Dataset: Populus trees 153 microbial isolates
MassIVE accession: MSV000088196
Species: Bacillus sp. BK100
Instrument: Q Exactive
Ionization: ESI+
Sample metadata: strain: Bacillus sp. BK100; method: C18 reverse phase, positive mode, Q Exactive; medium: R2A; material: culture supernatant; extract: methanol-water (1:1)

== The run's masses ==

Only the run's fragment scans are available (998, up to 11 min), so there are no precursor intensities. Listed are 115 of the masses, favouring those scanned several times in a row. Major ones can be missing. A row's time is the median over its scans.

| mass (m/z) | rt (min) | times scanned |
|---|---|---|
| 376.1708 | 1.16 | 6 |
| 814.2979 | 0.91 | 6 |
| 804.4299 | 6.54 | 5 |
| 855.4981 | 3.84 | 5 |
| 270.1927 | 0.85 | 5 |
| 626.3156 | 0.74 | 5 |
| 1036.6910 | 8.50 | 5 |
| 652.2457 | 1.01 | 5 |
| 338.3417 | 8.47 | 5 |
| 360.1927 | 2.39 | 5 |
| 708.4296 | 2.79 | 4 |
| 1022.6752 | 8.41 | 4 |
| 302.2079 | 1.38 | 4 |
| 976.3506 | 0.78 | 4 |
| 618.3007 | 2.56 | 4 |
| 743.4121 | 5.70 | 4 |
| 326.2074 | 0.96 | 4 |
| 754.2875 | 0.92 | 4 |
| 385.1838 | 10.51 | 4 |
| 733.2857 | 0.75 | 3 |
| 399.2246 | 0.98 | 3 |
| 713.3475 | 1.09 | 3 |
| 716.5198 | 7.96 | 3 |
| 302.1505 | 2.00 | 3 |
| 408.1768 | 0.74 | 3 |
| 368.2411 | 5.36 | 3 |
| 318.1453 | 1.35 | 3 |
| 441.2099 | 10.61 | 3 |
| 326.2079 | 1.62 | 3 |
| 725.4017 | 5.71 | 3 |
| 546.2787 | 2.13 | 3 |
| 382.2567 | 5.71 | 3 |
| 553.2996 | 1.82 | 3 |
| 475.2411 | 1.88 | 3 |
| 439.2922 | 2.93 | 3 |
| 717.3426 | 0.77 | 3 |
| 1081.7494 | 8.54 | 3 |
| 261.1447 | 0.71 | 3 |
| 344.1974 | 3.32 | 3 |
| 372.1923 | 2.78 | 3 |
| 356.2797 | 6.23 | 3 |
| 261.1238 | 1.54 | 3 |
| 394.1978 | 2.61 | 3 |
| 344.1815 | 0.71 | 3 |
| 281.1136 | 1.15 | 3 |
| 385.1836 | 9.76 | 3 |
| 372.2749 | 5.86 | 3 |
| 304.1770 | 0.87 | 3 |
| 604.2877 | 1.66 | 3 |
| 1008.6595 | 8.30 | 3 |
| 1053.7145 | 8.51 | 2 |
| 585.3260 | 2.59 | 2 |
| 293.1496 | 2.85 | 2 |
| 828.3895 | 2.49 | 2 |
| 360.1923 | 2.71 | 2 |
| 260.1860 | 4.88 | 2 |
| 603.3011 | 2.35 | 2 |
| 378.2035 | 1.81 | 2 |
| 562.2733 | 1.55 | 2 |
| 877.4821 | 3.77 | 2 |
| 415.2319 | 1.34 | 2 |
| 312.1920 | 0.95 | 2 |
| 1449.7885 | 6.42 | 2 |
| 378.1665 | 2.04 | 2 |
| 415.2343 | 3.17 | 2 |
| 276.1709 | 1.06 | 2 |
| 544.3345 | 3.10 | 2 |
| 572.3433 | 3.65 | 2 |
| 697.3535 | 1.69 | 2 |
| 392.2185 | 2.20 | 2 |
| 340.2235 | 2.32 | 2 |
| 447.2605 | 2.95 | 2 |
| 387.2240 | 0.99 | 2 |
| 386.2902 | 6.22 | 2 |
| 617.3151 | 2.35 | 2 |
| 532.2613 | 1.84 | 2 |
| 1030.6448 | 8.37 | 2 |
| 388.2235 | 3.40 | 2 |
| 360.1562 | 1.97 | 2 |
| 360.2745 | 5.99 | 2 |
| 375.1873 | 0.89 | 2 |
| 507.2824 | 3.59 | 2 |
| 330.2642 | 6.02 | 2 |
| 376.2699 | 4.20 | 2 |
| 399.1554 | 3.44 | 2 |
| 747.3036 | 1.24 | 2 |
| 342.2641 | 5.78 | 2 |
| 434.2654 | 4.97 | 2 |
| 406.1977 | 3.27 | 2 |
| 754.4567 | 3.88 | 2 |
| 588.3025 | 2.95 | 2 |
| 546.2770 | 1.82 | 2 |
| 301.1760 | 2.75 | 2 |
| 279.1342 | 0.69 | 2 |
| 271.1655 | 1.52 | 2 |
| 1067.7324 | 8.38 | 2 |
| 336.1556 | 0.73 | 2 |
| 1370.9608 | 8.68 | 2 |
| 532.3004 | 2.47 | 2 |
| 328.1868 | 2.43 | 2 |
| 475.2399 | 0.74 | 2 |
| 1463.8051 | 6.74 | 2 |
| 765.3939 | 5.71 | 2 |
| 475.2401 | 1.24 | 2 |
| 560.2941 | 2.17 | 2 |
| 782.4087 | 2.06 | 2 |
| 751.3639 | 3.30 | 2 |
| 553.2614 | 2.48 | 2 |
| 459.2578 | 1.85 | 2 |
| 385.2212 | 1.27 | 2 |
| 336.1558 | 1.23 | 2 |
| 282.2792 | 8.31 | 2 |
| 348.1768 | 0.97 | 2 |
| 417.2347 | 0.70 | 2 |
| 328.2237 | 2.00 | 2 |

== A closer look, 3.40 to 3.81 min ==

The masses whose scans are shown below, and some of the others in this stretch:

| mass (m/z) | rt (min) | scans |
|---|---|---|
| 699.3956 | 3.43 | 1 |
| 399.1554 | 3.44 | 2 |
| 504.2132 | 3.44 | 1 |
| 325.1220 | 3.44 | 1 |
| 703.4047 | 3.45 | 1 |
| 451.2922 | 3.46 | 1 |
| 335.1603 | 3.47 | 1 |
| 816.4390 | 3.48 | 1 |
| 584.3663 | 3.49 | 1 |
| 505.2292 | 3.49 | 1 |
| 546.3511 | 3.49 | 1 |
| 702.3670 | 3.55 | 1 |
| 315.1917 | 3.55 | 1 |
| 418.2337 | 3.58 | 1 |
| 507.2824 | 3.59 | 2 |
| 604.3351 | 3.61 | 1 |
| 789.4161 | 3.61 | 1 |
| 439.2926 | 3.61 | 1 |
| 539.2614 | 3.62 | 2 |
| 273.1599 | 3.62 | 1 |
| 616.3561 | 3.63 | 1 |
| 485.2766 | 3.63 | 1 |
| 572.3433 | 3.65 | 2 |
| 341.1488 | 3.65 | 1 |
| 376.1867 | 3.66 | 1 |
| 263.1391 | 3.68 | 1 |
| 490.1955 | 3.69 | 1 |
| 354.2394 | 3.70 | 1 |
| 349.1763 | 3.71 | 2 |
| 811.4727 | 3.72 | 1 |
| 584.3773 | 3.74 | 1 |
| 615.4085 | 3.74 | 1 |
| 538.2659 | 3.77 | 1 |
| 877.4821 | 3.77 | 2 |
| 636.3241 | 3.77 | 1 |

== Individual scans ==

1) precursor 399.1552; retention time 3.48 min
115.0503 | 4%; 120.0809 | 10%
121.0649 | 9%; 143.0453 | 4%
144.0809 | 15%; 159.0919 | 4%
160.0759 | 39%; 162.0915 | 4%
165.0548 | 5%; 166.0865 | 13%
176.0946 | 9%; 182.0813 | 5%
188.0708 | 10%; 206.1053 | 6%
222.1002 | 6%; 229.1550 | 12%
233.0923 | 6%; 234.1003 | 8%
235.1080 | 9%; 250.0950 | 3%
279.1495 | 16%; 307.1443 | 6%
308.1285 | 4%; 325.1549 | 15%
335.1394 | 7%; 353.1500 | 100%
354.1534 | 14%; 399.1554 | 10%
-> C21H23N2O6+; most likely C21H22N2O6 as [M+H]+. No structure assigned.
Annotated peaks:
- m/z 115.0503 C4H7N2O2+
- m/z 121.0649 C8H9O+
- m/z 144.0809 C10H10N+
- m/z 160.0759 C10H10NO+
- m/z 162.0915 C10H12NO+
- m/z 165.0548 C9H9O3+
- m/z 166.0865 C9H12NO2+
- m/z 182.0813 C9H12NO3+
- m/z 188.0708 C11H10NO2+
- m/z 233.0923 C12H13N2O3+
- m/z 235.1080 C12H15N2O3+
- m/z 279.1495 C18H19N2O+
- m/z 307.1443 C19H19N2O2+ (loss of C2H4O4)
- m/z 325.1549 C19H21N2O3+ (loss of C2H2O3)
- m/z 335.1394 C20H19N2O3+ (loss of CH2O2 + H2O)
- m/z 353.1500 C20H21N2O4+ (loss of CH2O2)
- m/z 399.1554 C21H23N2O6+ precursor

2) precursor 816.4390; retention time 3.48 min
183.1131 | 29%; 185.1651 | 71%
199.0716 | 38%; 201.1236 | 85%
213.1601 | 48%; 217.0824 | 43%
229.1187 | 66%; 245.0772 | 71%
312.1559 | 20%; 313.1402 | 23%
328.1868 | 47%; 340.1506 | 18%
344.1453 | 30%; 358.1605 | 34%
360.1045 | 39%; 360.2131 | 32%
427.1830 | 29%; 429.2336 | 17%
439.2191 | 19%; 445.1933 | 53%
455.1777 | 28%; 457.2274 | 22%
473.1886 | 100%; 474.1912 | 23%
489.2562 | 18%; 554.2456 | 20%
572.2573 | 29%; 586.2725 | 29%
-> C36H62N7O14+; most likely C36H61N7O14 as [M+H]+. No structure assigned.
Annotated peaks:
- m/z 183.1131 C9H15N2O2+
- m/z 185.1651 C10H21N2O+
- m/z 199.0716 C8H11N2O4+
- m/z 201.1236 C9H17N2O3+
- m/z 213.1601 C11H21N2O2+
- m/z 217.0824 C8H13N2O5+
- m/z 229.1187 C10H17N2O4+
- m/z 245.0772 C9H13N2O6+
- m/z 312.1559 C14H22N3O5+
- m/z 328.1868 C15H26N3O5+
- m/z 340.1506 C15H22N3O6+
- m/z 344.1453 C14H22N3O7+
- m/z 360.2131 C16H30N3O6+
- m/z 427.1830 C18H27N4O8+
- m/z 572.2573 C24H38N5O11+
- m/z 586.2725 C25H40N5O11+

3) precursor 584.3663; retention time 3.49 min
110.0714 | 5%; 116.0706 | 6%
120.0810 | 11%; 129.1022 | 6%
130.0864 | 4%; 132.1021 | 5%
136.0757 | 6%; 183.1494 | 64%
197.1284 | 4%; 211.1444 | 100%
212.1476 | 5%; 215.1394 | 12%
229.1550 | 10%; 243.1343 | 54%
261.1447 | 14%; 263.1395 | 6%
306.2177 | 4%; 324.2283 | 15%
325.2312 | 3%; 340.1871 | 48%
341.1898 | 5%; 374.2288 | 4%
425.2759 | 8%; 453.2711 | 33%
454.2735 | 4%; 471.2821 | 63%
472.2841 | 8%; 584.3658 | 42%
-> Ion C28H50N5O8+; neutral C28H49N5O8, RDBE 7; structure open.
Annotated peaks:
- m/z 110.0714 C5H8N3+
- m/z 116.0706 C5H10NO2+
- m/z 132.1021 C6H14NO2+
- m/z 136.0757 C8H10NO+
- m/z 183.1494 C10H19N2O+
- m/z 211.1444 C11H19N2O2+
- m/z 215.1394 C10H19N2O3+
- m/z 229.1550 C11H21N2O3+
- m/z 243.1343 C11H19N2O4+
- m/z 261.1447 C11H21N2O5+
- m/z 263.1395 C14H19N2O3+
- m/z 324.2283 C17H30N3O3+
- m/z 340.1871 C16H26N3O5+
- m/z 374.2288 C17H32N3O6+
- m/z 425.2759 C21H37N4O5+
- m/z 453.2711 C22H37N4O6+
- m/z 471.2821 C22H39N4O7+
- m/z 584.3658 C28H50N5O8+ precursor

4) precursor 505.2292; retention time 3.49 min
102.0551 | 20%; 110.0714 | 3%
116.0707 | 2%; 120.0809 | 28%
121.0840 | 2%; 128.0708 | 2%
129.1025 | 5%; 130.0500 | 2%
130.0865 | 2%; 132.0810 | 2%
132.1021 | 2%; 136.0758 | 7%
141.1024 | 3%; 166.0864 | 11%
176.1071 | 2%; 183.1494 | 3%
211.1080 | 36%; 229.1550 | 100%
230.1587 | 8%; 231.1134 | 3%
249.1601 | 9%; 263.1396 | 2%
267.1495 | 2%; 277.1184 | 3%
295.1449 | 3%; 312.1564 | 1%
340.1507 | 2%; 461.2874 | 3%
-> Ion formula probably C24H33N4O8+.
Annotated peaks:
- m/z 102.0551 C4H8NO2+
- m/z 136.0758 C8H10NO+
- m/z 166.0864 C9H12NO2+
- m/z 211.1080 C10H15N2O3+
- m/z 229.1550 C11H21N2O3+
- m/z 249.1601 C14H21N2O2+

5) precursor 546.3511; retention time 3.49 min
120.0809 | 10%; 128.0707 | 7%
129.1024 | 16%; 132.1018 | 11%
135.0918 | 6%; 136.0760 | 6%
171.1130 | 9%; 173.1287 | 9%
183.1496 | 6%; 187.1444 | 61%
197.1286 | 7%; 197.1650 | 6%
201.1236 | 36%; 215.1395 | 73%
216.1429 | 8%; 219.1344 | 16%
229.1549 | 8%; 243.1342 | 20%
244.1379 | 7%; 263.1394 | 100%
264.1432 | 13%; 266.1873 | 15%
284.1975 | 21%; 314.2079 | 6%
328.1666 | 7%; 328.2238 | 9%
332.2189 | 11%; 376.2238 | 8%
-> Ion formula probably C25H48N5O8+. Another ion of the same compound would help confirm this.
Annotated peaks:
- m/z 128.0707 C6H10NO2+
- m/z 132.1018 C6H14NO2+
- m/z 135.0918 C8H11N2+
- m/z 136.0760 C8H10NO+
- m/z 171.1130 C8H15N2O2+
- m/z 173.1287 C8H17N2O2+
- m/z 183.1496 C10H19N2O+
- m/z 187.1444 C9H19N2O2+
- m/z 197.1286 C10H17N2O2+
- m/z 197.1650 C11H21N2O+
- m/z 201.1236 C9H17N2O3+
- m/z 215.1395 C10H19N2O3+
- m/z 219.1344 C9H19N2O4+
- m/z 229.1549 C11H21N2O3+
- m/z 243.1342 C11H19N2O4+
- m/z 263.1394 C14H19N2O3+
- m/z 266.1873 C14H24N3O2+
- m/z 284.1975 C14H26N3O3+
- m/z 314.2079 C15H28N3O4+
- m/z 328.2238 C16H30N3O4+
- m/z 332.2189 C15H30N3O5+

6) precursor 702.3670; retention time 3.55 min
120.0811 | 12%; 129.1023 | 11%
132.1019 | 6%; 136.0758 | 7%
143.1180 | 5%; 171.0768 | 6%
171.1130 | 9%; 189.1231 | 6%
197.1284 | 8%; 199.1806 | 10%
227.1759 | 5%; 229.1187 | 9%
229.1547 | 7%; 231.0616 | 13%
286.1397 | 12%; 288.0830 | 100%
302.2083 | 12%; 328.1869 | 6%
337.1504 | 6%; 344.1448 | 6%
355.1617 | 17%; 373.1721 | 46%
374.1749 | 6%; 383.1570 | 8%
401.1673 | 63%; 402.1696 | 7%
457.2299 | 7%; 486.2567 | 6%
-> By mass alone: 171.1130 C8H15N2O2+, 171.0768 C7H11N2O3+, 143.1180 C7H15N2O+, 136.0758 C8H10NO+, 132.1019 C6H14NO2+.

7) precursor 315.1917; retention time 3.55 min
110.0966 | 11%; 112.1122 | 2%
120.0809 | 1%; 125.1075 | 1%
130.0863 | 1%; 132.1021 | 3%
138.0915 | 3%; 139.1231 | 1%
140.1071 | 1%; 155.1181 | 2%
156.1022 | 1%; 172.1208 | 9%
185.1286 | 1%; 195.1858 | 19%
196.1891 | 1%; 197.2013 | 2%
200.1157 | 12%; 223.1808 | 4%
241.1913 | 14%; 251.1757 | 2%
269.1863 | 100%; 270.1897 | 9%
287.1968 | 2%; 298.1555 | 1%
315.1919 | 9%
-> C15H27N2O5+; most likely C15H26N2O5 as [M+H]+. No structure assigned.
Annotated peaks:
- m/z 110.0966 C7H12N+
- m/z 195.1858 C12H23N2+
- m/z 223.1808 C13H23N2O+ (loss of C2H4O4)
- m/z 241.1913 C13H25N2O2+ (loss of C2H2O3)
- m/z 269.1863 C14H25N2O3+ (loss of CH2O2)
- m/z 315.1919 C15H27N2O5+ precursor

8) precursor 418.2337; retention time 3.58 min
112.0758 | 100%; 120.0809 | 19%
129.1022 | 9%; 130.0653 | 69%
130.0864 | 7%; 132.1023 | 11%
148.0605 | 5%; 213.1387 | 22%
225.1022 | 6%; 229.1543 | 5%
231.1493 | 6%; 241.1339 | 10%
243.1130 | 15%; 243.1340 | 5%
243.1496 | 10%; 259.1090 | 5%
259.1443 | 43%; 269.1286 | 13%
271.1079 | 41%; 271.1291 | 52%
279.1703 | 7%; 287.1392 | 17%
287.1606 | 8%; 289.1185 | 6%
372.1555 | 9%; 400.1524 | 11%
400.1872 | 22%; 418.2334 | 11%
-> C22H32N3O5+; most likely C22H31N3O5 as [M+H]+. No structure assigned.
Annotated peaks:
- m/z 112.0758 C6H10NO+
- m/z 130.0653 C9H8N+
- m/z 130.0864 C6H12NO2+
- m/z 132.1023 C6H14NO2+
- m/z 148.0605 C5H10NO4+
- m/z 213.1387 C14H17N2+
- m/z 225.1022 C14H13N2O+
- m/z 229.1543 C11H21N2O3+
- m/z 231.1493 C14H19N2O+
- m/z 241.1339 C15H17N2O+
- m/z 243.1130 C14H15N2O2+
- m/z 243.1340 C11H19N2O4+
- m/z 243.1496 C15H19N2O+
- m/z 259.1090 C14H15N2O3+
- m/z 259.1443 C15H19N2O2+
- m/z 269.1286 C16H17N2O2+
- m/z 271.1079 C15H15N2O3+
- m/z 271.1291 C12H19N2O5+
- m/z 279.1703 C15H23N2O3+
- m/z 287.1392 C16H19N2O3+
- m/z 287.1606 C13H23N2O5+
- m/z 289.1185 C15H17N2O4+
- m/z 418.2334 C22H32N3O5+ precursor

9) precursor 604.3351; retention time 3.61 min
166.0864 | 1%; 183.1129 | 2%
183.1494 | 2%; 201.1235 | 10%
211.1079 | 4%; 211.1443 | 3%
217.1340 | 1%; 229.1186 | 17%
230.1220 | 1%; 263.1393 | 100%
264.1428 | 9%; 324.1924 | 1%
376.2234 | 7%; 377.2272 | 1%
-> C30H46N5O8+; most likely C30H45N5O8 as [M+H]+. No structure assigned.
Candidates for C30H45N5O8 [M+H]+, with the chance of each:
- CC(C)CC(NC(=O)C(NC(=O)C(N)CCC(=O)O)C(C)C)C(=O)N1CCCC1C(=O)NC(Cc1ccccc1)C(=O)O (in silico) (14%)
- CCC(C)C(NC(=O)C(NC(=O)C(N)CCC(=O)O)C(C)C)C(=O)N1CCCC1C(=O)NC(Cc1ccccc1)C(=O)O (in silico) (7%)
- other (79%)
Annotated peaks:
- m/z 201.1235 C9H17N2O3+
- m/z 211.1079 C10H15N2O3+
- m/z 229.1186 C10H17N2O4+
- m/z 263.1393 C14H19N2O3+
- m/z 376.2234 C20H30N3O4+

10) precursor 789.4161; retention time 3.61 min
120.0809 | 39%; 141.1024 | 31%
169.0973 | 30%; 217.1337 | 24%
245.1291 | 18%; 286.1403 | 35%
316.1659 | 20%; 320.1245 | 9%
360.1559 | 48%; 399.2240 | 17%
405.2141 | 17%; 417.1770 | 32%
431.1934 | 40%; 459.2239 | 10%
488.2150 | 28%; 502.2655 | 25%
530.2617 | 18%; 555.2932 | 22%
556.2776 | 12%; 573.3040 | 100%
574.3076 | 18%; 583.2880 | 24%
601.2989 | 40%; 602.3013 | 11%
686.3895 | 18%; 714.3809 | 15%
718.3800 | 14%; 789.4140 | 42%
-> Ion formula probably C37H57N8O11+.
Annotated peaks:
- m/z 141.1024 C7H13N2O+
- m/z 169.0973 C8H13N2O2+
- m/z 217.1337 C13H17N2O+
- m/z 245.1291 C14H17N2O2+
- m/z 286.1403 C12H20N3O5+
- m/z 316.1659 C17H22N3O3+
- m/z 320.1245 C15H18N3O5+
- m/z 360.1559 C18H22N3O5+
- m/z 488.2150 C23H30N5O7+
- m/z 601.2989 C29H41N6O8+
- m/z 714.3809 C35H52N7O9+ (loss of C2H5NO2)
- m/z 789.4140 C37H57N8O11+ precursor

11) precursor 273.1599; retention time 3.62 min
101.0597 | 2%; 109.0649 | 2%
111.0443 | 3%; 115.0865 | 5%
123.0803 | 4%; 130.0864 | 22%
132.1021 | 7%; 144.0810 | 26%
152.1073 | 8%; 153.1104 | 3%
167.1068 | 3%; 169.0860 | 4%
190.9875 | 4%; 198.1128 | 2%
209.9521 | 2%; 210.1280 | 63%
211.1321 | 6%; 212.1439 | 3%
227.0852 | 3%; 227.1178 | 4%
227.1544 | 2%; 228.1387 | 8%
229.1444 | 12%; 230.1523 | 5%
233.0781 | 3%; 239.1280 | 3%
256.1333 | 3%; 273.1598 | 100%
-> C16H21N2O2+; most likely C16H20N2O2 as [M+H]+. No structure assigned.
Annotated peaks:
- m/z 111.0443 C6H7O2+
- m/z 115.0865 C5H11N2O+
- m/z 123.0803 C8H11O+
- m/z 130.0864 C6H12NO2+
- m/z 132.1021 C6H14NO2+
- m/z 144.0810 C10H10N+
- m/z 152.1073 C9H14NO+
- m/z 167.1068 C10H15O2+
- m/z 210.1280 C15H16N+ (loss of CH5NO2)
- m/z 212.1439 C15H18N+ (loss of CH3NO2)
- m/z 227.1178 C14H15N2O+ (loss of C2H6O)
- m/z 228.1387 C15H18NO+ (loss of CH3NO)
- m/z 256.1333 C16H18NO2+ (loss of NH3)
- m/z 273.1598 C16H21N2O2+ precursor

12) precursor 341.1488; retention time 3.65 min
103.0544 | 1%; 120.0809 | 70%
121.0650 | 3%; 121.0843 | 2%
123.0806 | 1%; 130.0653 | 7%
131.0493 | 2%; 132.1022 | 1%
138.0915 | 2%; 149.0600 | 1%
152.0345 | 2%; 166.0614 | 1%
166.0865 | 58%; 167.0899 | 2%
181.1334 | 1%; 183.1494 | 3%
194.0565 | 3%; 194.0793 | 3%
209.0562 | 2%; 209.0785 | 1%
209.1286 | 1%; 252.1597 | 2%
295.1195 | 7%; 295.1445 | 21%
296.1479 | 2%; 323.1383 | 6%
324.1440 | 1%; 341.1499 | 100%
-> C19H21N2O4+; most likely C19H20N2O4 as [M+H]+. No structure assigned.
Annotated peaks:
- m/z 121.0650 C8H9O+
- m/z 130.0653 C9H8N+
- m/z 166.0865 C9H12NO2+
- m/z 295.1445 C18H19N2O2+ (loss of CH2O2)
- m/z 341.1499 C19H21N2O4+ precursor

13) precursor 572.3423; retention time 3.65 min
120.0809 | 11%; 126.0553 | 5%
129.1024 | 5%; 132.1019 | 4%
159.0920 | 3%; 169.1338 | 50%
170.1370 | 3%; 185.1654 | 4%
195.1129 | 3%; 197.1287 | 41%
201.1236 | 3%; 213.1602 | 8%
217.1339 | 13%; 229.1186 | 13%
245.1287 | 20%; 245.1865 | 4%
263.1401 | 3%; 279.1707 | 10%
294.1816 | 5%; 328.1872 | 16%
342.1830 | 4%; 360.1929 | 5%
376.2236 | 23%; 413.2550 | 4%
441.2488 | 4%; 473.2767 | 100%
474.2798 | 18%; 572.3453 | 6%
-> [M+H]+ of C30H45N5O6; a weak lead is CC(C)CC(NC(=O)C(Cc1ccccc1)NC(=O)C1CCCN1C(=O)C1CCCN1C(=O)C(N)C(C)C)C(=O)O or something close to it.
Candidates for C30H45N5O6 [M+H]+, with the chance of each:
- CC(C)CC(NC(=O)C(Cc1ccccc1)NC(=O)C1CCCN1C(=O)C1CCCN1C(=O)C(N)C(C)C)C(=O)O (30%)
- CCC(C)C(NC(=O)C(Cc1ccccc1)NC(=O)C1CCCN1C(=O)C1CCCN1C(=O)C(N)C(C)C)C(=O)O (in silico) (3%)
- other (67%)
Annotated peaks:
- m/z 126.0553 C6H8NO2+
- m/z 169.1338 C9H17N2O+
- m/z 185.1654 C10H21N2O+
- m/z 197.1287 C10H17N2O2+
- m/z 213.1602 C11H21N2O2+
- m/z 217.1339 C13H17N2O+
- m/z 229.1186 C10H17N2O4+
- m/z 245.1287 C14H17N2O2+
- m/z 279.1707 C15H23N2O3+
- m/z 294.1816 C15H24N3O3+
- m/z 328.1872 C15H26N3O5+
- m/z 360.1929 C19H26N3O4+
- m/z 376.2236 C20H30N3O4+
- m/z 473.2767 C25H37N4O5+ (loss of C5H9NO)
- m/z 572.3453 C30H46N5O6+ precursor

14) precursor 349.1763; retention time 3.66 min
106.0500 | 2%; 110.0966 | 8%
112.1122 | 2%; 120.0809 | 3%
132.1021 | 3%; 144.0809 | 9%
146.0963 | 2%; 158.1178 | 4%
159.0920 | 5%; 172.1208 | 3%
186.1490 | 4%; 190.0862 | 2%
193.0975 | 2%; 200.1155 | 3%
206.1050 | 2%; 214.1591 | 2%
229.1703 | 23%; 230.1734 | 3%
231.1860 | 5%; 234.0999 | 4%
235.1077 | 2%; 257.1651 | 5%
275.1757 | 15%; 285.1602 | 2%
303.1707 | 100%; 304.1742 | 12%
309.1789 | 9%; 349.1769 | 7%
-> C18H25N2O5+; most likely C18H24N2O5 as [M+H]+. No structure assigned.
Annotated peaks:
- m/z 110.0966 C7H12N+
- m/z 144.0809 C10H10N+
- m/z 159.0920 C10H11N2+
- m/z 229.1703 C15H21N2+
- m/z 231.1860 C15H23N2+
- m/z 257.1651 C16H21N2O+ (loss of C2H4O4)
- m/z 275.1757 C16H23N2O2+ (loss of C2H2O3)
- m/z 303.1707 C17H23N2O3+ (loss of CH2O2)
- m/z 349.1769 C18H25N2O5+ precursor

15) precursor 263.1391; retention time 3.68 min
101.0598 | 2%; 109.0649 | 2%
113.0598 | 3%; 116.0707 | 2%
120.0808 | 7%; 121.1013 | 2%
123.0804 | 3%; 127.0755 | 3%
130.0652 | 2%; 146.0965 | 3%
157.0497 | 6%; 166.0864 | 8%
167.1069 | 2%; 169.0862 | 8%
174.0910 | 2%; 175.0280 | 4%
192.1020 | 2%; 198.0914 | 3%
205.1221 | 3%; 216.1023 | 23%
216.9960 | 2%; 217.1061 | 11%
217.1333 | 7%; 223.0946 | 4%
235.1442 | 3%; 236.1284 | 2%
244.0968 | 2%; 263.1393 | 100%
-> Ion formula probably C14H19N2O3+. Possibly formed in the source.
Annotated peaks:
- m/z 101.0598 C5H9O2+
- m/z 109.0649 C7H9O+
- m/z 113.0598 C6H9O2+
- m/z 116.0707 C5H10NO2+
- m/z 121.1013 C9H13+
- m/z 123.0804 C8H11O+
- m/z 127.0755 C7H11O2+
- m/z 130.0652 C9H8N+
- m/z 146.0965 C10H12N+
- m/z 166.0864 C9H12NO2+ (loss of C5H7NO)
- m/z 167.1069 C10H15O2+ (loss of C4H4N2O)
- m/z 169.0862 C9H13O3+ (loss of C5H6N2)
- m/z 174.0910 C11H12NO+ (loss of C3H7NO2)
- m/z 192.1020 C11H14NO2+ (loss of C3H5NO)
- m/z 198.0914 C13H12NO+
- m/z 205.1221 C13H17O2+ (loss of CH2N2O)
- m/z 216.1023 C13H14NO2+ (loss of CH5NO)
- m/z 217.1333 C13H17N2O+ (loss of CH2O2)
- m/z 235.1442 C13H19N2O2+ (loss of CO)
- m/z 236.1284 C13H18NO3+ (loss of HCN)
- m/z 263.1393 C14H19N2O3+ precursor

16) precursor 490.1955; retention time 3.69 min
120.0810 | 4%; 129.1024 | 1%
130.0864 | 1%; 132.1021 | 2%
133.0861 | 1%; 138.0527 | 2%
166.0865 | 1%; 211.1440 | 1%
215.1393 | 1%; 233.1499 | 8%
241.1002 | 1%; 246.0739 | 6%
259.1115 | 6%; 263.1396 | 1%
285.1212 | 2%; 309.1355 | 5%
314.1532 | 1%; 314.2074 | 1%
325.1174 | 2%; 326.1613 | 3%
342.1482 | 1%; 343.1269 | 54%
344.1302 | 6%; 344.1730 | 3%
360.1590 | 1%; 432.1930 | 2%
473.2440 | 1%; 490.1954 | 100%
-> C25H29N3NaO6+; most likely C25H29N3O6 as [M+Na]+. No structure assigned. Class: Carboxylic acids and derivatives.
Candidates for C25H29N3O6 [M+Na]+, with the chance of each:
- CC(=O)NC(Cc1ccc(O)cc1)C(=O)N1CCCC1C(=O)NC(Cc1ccccc1)C(=O)O (in silico) (11%)
- other (89%)
Annotated peaks:
- m/z 233.1499 C10H21N2O4+
- m/z 246.0739 C11H13NNaO4+
- m/z 259.1115 C19H15O+
- m/z 326.1613 C16H24NO6+
- m/z 343.1269 C16H20N2NaO5+
- m/z 344.1730 C20H23N3NaO+
- m/z 432.1930 C25H26N3O4+
- m/z 490.1954 C25H29N3NaO6+ precursor

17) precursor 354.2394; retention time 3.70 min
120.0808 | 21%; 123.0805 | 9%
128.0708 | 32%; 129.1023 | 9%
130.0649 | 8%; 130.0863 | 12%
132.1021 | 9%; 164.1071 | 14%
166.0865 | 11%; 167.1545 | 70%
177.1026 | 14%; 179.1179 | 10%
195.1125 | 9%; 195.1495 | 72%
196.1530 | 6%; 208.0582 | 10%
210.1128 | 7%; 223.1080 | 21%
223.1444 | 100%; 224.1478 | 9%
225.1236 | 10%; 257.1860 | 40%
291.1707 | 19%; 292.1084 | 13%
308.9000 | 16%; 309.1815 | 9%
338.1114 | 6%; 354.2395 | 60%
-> C18H32N3O4+; most likely C18H31N3O4 as [M+H]+. No structure assigned. Class: Carboxylic acids and derivatives.
Annotated peaks:
- m/z 123.0805 C8H11O+
- m/z 128.0708 C6H10NO2+
- m/z 130.0649 C9H8N+
- m/z 130.0863 C6H12NO2+
- m/z 132.1021 C6H14NO2+
- m/z 164.1071 C10H14NO+
- m/z 166.0865 C9H12NO2+
- m/z 167.1545 C10H19N2+
- m/z 177.1026 C10H13N2O+
- m/z 179.1179 C10H15N2O+
- m/z 195.1125 C10H15N2O2+
- m/z 195.1495 C11H19N2O+
- m/z 210.1128 C11H16NO3+
- m/z 223.1080 C11H15N2O3+
- m/z 223.1444 C12H19N2O2+
- m/z 225.1236 C11H17N2O3+
- m/z 257.1860 C13H25N2O3+ (loss of C5H7NO)
- m/z 291.1707 C16H23N2O3+
- m/z 309.1815 C16H25N2O4+ (loss of C2H7N)
- m/z 354.2395 C18H32N3O4+ precursor

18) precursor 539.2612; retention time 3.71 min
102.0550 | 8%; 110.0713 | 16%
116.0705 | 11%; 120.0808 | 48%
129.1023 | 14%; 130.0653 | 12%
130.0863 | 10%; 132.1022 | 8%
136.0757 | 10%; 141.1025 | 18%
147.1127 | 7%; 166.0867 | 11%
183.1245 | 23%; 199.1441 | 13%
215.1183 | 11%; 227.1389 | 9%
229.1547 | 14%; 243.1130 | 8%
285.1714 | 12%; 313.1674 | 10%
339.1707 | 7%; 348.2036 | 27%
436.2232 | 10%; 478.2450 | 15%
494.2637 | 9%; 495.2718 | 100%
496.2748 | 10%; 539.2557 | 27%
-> C27H35N6O6+; most likely C27H34N6O6 as [M+H]+. No structure assigned. A better scan would help confirm this.
Annotated peaks:
- m/z 102.0550 C4H8NO2+
- m/z 110.0713 C5H8N3+
- m/z 116.0705 C5H10NO2+
- m/z 130.0653 C9H8N+
- m/z 130.0863 C6H12NO2+
- m/z 132.1022 C6H14NO2+
- m/z 136.0757 C8H10NO+
- m/z 141.1025 C7H13N2O+
- m/z 147.1127 C6H15N2O2+
- m/z 166.0867 C9H12NO2+
- m/z 183.1245 C8H15N4O+
- m/z 199.1441 C10H19N2O2+
- m/z 215.1183 C13H15N2O+
- m/z 227.1389 C11H19N2O3+
- m/z 229.1547 C11H21N2O3+
- m/z 243.1130 C14H15N2O2+
- m/z 285.1714 C16H21N4O+
- m/z 313.1674 C19H23NO3+•
- m/z 339.1707 C20H23N2O3+
- m/z 348.2036 C17H26N5O3+
- m/z 436.2232 C25H30N3O4+
- m/z 478.2450 C26H32N5O4+ (loss of CH3NO2)
- m/z 495.2718 C26H35N6O4+ (loss of CO2)
- m/z 539.2557 C27H35N6O6+ precursor

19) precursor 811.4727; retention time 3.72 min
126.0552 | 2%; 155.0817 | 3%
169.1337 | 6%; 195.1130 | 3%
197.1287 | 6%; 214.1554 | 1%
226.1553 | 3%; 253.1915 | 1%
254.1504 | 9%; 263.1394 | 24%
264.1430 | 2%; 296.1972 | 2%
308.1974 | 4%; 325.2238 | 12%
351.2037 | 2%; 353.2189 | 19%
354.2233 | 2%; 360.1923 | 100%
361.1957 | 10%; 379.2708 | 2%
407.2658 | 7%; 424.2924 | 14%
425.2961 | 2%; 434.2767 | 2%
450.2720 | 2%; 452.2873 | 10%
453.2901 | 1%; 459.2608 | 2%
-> Ion formula probably C41H63N8O9+.
Annotated peaks:
- m/z 169.1337 C9H17N2O+
- m/z 197.1287 C10H17N2O2+
- m/z 254.1504 C12H20N3O3+
- m/z 263.1394 C14H19N2O3+
- m/z 308.1974 C16H26N3O3+
- m/z 325.2238 C16H29N4O3+

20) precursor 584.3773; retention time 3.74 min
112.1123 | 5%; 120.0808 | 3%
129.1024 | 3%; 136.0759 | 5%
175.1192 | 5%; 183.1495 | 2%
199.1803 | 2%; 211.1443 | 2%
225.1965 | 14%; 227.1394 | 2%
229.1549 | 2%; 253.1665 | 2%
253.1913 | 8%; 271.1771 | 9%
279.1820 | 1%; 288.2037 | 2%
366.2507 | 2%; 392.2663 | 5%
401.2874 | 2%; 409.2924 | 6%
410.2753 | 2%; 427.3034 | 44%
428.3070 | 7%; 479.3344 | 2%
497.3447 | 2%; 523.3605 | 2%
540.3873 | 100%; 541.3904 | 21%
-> Neutral losses: CO2 to 540.3873. By mass alone: 136.0759 C8H10NO+.

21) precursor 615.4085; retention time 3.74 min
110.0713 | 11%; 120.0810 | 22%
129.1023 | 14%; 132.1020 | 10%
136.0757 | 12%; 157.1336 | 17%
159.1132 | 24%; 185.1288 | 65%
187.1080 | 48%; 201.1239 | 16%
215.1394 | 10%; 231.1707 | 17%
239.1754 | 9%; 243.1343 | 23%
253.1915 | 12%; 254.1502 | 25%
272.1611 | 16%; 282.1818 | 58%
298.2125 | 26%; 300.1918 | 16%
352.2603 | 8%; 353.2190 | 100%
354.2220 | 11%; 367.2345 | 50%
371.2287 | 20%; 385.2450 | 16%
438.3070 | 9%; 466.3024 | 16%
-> Ion formula probably C29H55N6O8+.
Annotated peaks:
- m/z 110.0713 C5H8N3+
- m/z 132.1020 C6H14NO2+
- m/z 136.0757 C8H10NO+
- m/z 157.1336 C8H17N2O+
- m/z 159.1132 C7H15N2O2+
- m/z 185.1288 C9H17N2O2+
- m/z 187.1080 C8H15N2O3+
- m/z 201.1239 C9H17N2O3+
- m/z 215.1394 C10H19N2O3+
- m/z 231.1707 C11H23N2O3+
- m/z 239.1754 C13H23N2O2+
- m/z 243.1343 C11H19N2O4+
- m/z 253.1915 C14H25N2O2+
- m/z 254.1502 C12H20N3O3+
- m/z 272.1611 C12H22N3O4+
- m/z 282.1818 C14H24N3O3+
- m/z 298.2125 C15H28N3O3+
- m/z 300.1918 C14H26N3O4+
- m/z 352.2603 C19H34N3O3+
- m/z 353.2190 C17H29N4O4+
- m/z 367.2345 C18H31N4O4+
- m/z 371.2287 C17H31N4O5+
- m/z 385.2450 C18H33N4O5+
- m/z 466.3024 C23H40N5O5+

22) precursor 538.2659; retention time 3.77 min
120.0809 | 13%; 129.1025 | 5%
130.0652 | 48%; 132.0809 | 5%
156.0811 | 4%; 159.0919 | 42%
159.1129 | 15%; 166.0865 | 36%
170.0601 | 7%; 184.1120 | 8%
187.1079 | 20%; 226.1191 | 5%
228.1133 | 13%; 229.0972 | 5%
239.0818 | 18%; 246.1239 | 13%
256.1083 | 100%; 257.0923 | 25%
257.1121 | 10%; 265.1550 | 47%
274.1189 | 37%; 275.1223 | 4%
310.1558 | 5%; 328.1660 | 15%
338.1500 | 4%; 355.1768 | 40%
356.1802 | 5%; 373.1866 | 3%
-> C28H36N5O6+; most likely C28H35N5O6 as [M+H]+. No structure assigned. Class: Polypeptides.
Candidates for C28H35N5O6 [M+H]+, with the chance of each:
- CC(C)C(NC(=O)C(CO)NC(=O)C(N)Cc1c[nH]c2ccccc12)C(=O)NC(Cc1ccccc1)C(=O)O (in silico) (22%)
- other (78%)
Annotated peaks:
- m/z 130.0652 C9H8N+
- m/z 132.0809 C9H10N+
- m/z 159.0919 C10H11N2+
- m/z 159.1129 C7H15N2O2+
- m/z 166.0865 C9H12NO2+
- m/z 170.0601 C11H8NO+
- m/z 184.1120 C13H14N+
- m/z 187.1079 C8H15N2O3+
- m/z 226.1191 C10H16N3O3+
- m/z 228.1133 C13H14N3O+
- m/z 229.0972 C13H13N2O2+
- m/z 239.0818 C14H11N2O2+
- m/z 246.1239 C13H16N3O2+
- m/z 256.1083 C14H14N3O2+
- m/z 257.0923 C14H13N2O3+
- m/z 265.1550 C14H21N2O3+
- m/z 274.1189 C14H16N3O3+
- m/z 310.1558 C18H20N3O2+
- m/z 328.1660 C18H22N3O3+
- m/z 338.1500 C19H20N3O3+
- m/z 355.1768 C19H23N4O3+

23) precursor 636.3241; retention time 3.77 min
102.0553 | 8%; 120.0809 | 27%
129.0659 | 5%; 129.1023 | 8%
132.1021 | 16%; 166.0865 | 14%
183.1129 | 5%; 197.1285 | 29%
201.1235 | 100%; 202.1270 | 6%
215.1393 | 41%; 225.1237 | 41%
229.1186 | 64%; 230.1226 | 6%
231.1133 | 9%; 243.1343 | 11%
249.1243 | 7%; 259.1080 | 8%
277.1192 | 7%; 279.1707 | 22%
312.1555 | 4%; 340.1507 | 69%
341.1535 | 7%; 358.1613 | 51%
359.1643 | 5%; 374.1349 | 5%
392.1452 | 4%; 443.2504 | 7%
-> C30H46N5O10+; most likely C30H45N5O10 as [M+H]+. No structure assigned.
Annotated peaks:
- m/z 102.0553 C4H8NO2+
- m/z 129.0659 C5H9N2O2+
- m/z 132.1021 C6H14NO2+
- m/z 166.0865 C9H12NO2+
- m/z 183.1129 C9H15N2O2+
- m/z 197.1285 C10H17N2O2+
- m/z 201.1235 C9H17N2O3+
- m/z 215.1393 C10H19N2O3+
- m/z 225.1237 C11H17N2O3+
- m/z 229.1186 C10H17N2O4+
- m/z 231.1133 C13H15N2O2+
- m/z 243.1343 C11H19N2O4+
- m/z 249.1243 C13H17N2O3+
- m/z 259.1080 C14H15N2O3+
- m/z 277.1192 C14H17N2O4+
- m/z 279.1707 C15H23N2O3+
- m/z 312.1555 C14H22N3O5+
- m/z 340.1507 C15H22N3O6+
- m/z 358.1613 C15H24N3O7+
- m/z 374.1349 C18H20N3O6+
- m/z 392.1452 C18H22N3O7+
- m/z 443.2504 C20H35N4O7+

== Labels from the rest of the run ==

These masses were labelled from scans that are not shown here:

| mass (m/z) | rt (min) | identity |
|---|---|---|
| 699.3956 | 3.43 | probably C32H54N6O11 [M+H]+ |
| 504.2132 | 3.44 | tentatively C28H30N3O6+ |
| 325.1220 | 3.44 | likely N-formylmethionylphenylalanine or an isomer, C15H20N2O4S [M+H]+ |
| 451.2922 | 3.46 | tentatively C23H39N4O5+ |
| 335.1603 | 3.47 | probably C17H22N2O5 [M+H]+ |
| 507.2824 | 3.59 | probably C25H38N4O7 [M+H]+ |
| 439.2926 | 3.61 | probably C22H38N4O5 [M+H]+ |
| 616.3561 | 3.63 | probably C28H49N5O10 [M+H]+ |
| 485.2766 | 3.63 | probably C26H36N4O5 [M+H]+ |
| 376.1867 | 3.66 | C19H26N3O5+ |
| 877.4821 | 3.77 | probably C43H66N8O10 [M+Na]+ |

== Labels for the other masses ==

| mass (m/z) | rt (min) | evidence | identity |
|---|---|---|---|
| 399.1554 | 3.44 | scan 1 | probably C21H22N2O6 [M+H]+ |
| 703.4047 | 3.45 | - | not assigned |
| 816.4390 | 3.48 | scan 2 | probably C36H61N7O14 [M+H]+ |
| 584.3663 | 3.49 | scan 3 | C28H50N5O8+ |
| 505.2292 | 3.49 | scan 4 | tentatively C24H33N4O8+ |
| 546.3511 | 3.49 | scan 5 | tentatively C25H48N5O8+ |
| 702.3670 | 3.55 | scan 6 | not assigned |
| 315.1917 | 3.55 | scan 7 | probably C15H26N2O5 [M+H]+ |
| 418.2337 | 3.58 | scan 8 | probably C22H31N3O5 [M+H]+ |
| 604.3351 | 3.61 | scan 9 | probably C30H45N5O8 [M+H]+ |
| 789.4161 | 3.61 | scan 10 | tentatively C37H57N8O11+ |
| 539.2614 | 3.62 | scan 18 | probably C27H34N6O6 [M+H]+ |
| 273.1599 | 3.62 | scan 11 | probably C16H20N2O2 [M+H]+ |
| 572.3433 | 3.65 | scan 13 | tentatively CC(C)CC(NC(=O)C(Cc1ccccc1)NC(=O)C1CCCN1C(=O)C1CCCN1C(=O)C(N)C(C)C)C(=O)O or an isomer, C30H45N5O6 [M+H]+ |
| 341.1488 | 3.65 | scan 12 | probably C19H20N2O4 [M+H]+ |
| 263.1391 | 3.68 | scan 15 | tentatively C14H19N2O3+ |
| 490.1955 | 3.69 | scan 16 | probably C25H29N3O6 [M+Na]+ |
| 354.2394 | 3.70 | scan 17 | probably C18H31N3O4 [M+H]+ |
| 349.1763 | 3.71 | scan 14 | probably C18H24N2O5 [M+H]+ |
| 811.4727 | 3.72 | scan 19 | tentatively C41H63N8O9+ |
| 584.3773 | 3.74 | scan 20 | not assigned |
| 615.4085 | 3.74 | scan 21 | tentatively C29H55N6O8+ |
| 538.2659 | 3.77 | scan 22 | probably C28H35N5O6 [M+H]+ |
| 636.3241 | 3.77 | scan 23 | probably C30H45N5O10 [M+H]+ |